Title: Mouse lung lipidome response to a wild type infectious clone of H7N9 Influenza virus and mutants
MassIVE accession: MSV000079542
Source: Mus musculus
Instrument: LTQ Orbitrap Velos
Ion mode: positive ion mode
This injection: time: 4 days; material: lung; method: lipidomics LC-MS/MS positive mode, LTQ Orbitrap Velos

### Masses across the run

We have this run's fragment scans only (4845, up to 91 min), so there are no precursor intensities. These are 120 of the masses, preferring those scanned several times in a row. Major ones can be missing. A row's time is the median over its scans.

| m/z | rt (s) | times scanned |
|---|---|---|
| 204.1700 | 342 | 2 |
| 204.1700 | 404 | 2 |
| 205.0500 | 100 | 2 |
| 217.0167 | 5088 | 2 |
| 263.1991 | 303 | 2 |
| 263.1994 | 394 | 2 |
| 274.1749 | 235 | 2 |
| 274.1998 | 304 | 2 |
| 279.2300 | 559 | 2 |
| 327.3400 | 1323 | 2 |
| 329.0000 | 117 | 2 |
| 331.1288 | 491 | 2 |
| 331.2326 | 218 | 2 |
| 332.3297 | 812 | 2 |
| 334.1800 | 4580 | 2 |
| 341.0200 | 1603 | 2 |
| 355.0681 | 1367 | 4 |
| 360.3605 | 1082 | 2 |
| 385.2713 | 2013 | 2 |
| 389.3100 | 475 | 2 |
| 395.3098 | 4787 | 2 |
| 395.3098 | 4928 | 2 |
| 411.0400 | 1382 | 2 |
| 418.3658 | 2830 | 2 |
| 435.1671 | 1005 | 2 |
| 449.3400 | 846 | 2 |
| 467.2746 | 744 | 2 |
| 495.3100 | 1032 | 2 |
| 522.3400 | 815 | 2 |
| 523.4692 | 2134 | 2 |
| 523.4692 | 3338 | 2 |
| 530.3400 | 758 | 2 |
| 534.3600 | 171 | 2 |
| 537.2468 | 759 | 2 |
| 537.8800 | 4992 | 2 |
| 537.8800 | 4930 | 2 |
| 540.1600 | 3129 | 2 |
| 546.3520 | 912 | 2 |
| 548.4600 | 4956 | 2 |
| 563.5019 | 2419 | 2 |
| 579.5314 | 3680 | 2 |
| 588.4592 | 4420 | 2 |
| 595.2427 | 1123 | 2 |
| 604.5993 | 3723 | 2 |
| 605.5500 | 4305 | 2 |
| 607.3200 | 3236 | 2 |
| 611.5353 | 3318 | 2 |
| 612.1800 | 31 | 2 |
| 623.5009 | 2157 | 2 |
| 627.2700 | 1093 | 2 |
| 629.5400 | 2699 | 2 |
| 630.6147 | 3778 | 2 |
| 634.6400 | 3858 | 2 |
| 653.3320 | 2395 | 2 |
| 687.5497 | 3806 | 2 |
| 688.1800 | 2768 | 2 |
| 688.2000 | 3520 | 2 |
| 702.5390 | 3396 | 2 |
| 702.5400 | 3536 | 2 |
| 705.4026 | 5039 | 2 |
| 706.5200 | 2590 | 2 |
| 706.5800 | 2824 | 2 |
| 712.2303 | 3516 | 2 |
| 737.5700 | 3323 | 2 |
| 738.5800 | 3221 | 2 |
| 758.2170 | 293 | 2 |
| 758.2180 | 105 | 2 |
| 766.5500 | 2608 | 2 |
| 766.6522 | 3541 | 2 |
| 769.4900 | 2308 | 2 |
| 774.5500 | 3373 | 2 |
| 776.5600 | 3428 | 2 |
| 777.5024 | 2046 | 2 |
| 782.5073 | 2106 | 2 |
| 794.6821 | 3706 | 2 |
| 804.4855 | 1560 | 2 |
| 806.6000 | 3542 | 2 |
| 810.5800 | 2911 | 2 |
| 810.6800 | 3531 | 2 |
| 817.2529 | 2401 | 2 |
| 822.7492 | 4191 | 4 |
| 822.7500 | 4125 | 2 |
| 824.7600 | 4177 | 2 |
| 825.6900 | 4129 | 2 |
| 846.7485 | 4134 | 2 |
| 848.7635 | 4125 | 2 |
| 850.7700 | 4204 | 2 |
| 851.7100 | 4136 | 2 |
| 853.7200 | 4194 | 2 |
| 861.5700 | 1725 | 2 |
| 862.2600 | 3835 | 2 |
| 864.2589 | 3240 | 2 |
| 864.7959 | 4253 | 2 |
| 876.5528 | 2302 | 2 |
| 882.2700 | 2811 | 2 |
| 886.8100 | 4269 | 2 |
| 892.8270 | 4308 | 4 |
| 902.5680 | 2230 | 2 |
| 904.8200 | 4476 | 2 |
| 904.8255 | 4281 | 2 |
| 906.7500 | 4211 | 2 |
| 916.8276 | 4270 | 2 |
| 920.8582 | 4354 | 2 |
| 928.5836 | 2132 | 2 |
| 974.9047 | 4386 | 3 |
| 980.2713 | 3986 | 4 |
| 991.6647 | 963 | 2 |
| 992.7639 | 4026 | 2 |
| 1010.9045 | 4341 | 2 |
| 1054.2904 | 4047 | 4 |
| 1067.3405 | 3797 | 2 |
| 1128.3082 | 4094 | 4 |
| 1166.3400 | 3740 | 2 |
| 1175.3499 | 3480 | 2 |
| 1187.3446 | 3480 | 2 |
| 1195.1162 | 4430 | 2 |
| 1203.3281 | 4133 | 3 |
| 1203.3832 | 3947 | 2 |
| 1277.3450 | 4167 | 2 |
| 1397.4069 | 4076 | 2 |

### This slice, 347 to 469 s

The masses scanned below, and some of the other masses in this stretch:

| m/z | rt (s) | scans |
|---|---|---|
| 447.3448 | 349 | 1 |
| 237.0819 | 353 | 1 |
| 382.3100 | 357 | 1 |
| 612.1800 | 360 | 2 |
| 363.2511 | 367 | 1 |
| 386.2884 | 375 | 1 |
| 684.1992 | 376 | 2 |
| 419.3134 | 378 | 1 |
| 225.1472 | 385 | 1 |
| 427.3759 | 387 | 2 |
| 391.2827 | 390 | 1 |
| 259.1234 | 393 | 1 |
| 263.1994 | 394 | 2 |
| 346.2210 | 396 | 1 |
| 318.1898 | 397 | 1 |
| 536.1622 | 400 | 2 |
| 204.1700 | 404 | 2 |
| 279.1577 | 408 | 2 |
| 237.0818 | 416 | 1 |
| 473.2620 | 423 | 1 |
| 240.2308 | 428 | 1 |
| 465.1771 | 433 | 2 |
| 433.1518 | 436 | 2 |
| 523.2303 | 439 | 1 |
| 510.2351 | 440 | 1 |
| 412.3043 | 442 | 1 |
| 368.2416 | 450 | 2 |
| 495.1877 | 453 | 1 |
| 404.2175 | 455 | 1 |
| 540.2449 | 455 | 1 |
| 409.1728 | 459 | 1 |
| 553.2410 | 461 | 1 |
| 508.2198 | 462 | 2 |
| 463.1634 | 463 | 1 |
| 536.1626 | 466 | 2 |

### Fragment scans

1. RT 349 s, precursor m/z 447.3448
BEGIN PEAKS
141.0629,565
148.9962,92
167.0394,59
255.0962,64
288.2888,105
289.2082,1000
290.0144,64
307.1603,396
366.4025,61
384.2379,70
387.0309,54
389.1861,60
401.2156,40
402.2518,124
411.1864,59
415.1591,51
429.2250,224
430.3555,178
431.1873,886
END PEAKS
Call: Best ion formula, uncertain: C28H47O4+. This scan alone may not settle the call. Some main peaks are unassigned, so the spectrum may be mixed.

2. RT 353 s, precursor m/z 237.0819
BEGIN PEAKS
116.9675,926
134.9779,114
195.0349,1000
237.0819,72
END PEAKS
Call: Reads as inorganic or metal-containing ion.

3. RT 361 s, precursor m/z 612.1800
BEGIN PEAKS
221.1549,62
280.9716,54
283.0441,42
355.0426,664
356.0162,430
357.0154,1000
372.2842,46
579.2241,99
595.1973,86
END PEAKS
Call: Reads as siloxane background ion. This scan alone may not settle the call.

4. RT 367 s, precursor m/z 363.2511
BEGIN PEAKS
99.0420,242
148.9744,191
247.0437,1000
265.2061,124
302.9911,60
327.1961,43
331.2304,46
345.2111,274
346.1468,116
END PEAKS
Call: Best ion formula, uncertain: C22H35O4+. This scan alone may not settle the call. Some main peaks are unassigned, so the spectrum may be mixed.

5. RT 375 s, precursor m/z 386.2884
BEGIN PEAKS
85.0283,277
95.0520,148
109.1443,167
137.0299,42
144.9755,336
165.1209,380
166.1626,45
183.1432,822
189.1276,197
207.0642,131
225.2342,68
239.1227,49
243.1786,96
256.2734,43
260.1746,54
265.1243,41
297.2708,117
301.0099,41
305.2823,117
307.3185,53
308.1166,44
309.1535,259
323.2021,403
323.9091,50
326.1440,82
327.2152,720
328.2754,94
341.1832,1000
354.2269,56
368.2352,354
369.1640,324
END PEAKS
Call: Best ion formula, uncertain: C21H40NO5+. This scan alone may not settle the call. Some main peaks are unassigned, so the spectrum may be mixed.

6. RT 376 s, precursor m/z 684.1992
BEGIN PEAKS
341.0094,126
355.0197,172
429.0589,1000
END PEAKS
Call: Reads as siloxane background ion. This scan alone may not settle the call.

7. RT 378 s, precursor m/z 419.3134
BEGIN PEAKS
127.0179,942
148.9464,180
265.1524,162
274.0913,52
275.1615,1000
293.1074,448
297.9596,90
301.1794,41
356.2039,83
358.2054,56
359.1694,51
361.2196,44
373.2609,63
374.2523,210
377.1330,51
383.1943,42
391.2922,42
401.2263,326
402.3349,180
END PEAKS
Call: Best ion formula, uncertain: C26H43O4+.

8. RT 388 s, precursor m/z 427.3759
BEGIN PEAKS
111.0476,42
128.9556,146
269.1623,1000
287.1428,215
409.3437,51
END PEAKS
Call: The ion is C26H51O4+. This scan alone may not settle the call. Some main peaks are unassigned, so the spectrum may be mixed.

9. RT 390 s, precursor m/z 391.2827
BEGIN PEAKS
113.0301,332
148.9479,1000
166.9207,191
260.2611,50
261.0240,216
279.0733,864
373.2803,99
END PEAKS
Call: Best ion formula, uncertain: C24H39O4+. This scan alone may not settle the call. Some main peaks are unassigned, so the spectrum may be mixed.

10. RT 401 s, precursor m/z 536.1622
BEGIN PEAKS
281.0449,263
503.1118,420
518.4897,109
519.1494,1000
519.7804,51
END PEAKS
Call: Reads as siloxane background ion. This scan alone may not settle the call.

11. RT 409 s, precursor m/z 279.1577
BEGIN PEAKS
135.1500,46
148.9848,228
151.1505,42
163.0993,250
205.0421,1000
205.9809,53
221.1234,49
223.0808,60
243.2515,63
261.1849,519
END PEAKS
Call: The ion is C16H23O4+. This scan alone may not settle the call. Some main peaks are unassigned, so the spectrum may be mixed.

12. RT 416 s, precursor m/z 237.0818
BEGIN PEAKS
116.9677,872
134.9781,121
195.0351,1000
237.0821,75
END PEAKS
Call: Reads as inorganic or metal-containing ion.

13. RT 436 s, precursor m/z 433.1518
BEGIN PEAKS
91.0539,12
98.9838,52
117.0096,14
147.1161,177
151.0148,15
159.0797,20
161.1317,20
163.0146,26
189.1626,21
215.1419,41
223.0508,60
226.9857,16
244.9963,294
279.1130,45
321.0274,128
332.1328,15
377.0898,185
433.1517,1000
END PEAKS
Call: Ranked ion formulas (unconfirmed): C19H31O7P2+ 0.21. Mass differences fit C4H8 to 377.0898. Fragments with one fitting formula: 161.1317 C12H17+, 147.1161 C11H15+.

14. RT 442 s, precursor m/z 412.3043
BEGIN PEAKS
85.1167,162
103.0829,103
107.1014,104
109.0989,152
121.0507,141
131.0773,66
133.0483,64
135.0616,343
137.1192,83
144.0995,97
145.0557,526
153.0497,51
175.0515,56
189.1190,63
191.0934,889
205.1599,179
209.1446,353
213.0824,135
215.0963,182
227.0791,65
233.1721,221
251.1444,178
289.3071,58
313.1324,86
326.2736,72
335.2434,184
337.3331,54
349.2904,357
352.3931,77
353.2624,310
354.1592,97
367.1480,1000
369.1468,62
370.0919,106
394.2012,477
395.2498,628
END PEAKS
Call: Best ion formula, uncertain: C23H42NO5+. This scan alone may not settle the call. Some main peaks are unassigned, so the spectrum may be mixed.

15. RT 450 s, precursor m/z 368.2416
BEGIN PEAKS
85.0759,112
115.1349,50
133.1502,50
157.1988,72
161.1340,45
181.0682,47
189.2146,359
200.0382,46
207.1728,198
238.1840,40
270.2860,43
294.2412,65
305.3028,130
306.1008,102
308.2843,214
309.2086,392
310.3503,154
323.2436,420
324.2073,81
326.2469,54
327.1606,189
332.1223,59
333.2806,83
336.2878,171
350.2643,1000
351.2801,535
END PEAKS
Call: Best ion formula, uncertain: C20H34NO5+. This scan alone may not settle the call. Some main peaks are unassigned, so the spectrum may be mixed.

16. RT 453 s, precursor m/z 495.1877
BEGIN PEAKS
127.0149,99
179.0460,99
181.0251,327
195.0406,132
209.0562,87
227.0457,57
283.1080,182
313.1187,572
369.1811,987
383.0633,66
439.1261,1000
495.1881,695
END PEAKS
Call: Ranked ion formulas (unconfirmed): C21H37O9P2+ 0.83. If right, neutral C21H36O9P2, [M+H]+. If C21H37O9P2+: fragments: 439.1261 C17H29O9P2+, 383.0633 C13H21O9P2+, 369.1811 C19H30O5P+, 313.1187 C15H22O5P+, 283.1080 C14H20O4P+, 227.0457 C10H12O4P+, 209.0562 C7H14O5P+, 195.0406 C6H12O5P+, 181.0251 C5H10O5P+, 179.0460 C6H12O4P+, 127.0149 C2H8O4P+. Mass differences fit C4H8 to 439.1261.

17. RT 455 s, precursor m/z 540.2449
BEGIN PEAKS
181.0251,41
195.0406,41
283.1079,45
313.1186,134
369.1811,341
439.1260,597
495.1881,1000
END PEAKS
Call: Ranked ion formulas (unconfirmed): C23H44NO9P2+ 0.44; C28H40NNaO6P+ 0.16. Mass differences fit C2H7N to 495.1881.

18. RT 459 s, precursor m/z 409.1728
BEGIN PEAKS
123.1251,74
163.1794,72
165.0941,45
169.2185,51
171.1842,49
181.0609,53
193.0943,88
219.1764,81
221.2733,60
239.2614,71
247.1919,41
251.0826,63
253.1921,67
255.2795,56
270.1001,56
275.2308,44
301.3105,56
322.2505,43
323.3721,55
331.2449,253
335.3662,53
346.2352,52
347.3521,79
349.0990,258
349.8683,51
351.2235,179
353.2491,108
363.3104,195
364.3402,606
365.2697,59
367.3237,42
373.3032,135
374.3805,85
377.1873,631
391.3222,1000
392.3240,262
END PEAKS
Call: Best ion formula, uncertain: C23H25N2O5+. This scan alone may not settle the call. Some main peaks are unassigned, so the spectrum may be mixed.

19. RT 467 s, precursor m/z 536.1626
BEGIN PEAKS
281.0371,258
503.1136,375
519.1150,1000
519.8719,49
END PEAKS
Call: Reads as siloxane background ion. This scan alone may not settle the call.

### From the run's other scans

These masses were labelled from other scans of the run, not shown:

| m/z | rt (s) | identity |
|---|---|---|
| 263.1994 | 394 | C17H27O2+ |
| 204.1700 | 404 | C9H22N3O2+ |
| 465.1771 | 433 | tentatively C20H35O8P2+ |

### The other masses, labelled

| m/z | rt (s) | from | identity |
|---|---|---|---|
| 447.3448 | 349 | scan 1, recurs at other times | tentatively C28H47O4+ (the spectrum may be mixed) (perhaps background, or a peak's tail) |
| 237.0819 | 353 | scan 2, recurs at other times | probably an inorganic or metal-containing ion (perhaps background, or a peak's tail) |
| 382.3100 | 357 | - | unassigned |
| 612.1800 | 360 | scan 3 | probably a siloxane background ion |
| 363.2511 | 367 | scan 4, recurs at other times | tentatively C22H35O4+ (the spectrum may be mixed) (perhaps background, or a peak's tail) |
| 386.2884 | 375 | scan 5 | tentatively C21H40NO5+ (the spectrum may be mixed) |
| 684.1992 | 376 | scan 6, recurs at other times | probably a siloxane background ion (perhaps background, or a peak's tail) |
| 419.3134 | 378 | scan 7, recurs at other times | tentatively C26H43O4+ (perhaps background, or a peak's tail) |
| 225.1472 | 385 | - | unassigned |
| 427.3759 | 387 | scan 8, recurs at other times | probably C26H51O4+ (the spectrum may be mixed) (perhaps background, or a peak's tail) |
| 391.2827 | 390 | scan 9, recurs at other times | tentatively C24H39O4+ (the spectrum may be mixed) (perhaps background, or a peak's tail) |
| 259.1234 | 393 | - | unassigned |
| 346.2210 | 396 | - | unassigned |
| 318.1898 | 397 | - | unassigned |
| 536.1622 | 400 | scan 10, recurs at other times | probably a siloxane background ion (perhaps background, or a peak's tail) |
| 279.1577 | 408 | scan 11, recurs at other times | probably C16H23O4+ (the spectrum may be mixed) (perhaps background, or a peak's tail) |
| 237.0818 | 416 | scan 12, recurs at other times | probably an inorganic or metal-containing ion (perhaps background, or a peak's tail) |
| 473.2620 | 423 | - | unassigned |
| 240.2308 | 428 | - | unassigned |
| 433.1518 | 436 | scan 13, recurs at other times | unassigned (perhaps background, or a peak's tail) |
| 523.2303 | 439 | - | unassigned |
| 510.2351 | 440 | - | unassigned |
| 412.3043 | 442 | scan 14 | tentatively C23H42NO5+ (the spectrum may be mixed) |
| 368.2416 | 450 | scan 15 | tentatively C20H34NO5+ (the spectrum may be mixed) |
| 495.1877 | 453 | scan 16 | unassigned |
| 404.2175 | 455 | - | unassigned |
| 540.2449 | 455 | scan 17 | unassigned |
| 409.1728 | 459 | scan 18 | tentatively C23H25N2O5+ (the spectrum may be mixed) |
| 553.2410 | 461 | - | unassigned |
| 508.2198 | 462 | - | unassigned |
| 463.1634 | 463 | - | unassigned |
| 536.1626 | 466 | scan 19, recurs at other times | probably a siloxane background ion (perhaps background, or a peak's tail) |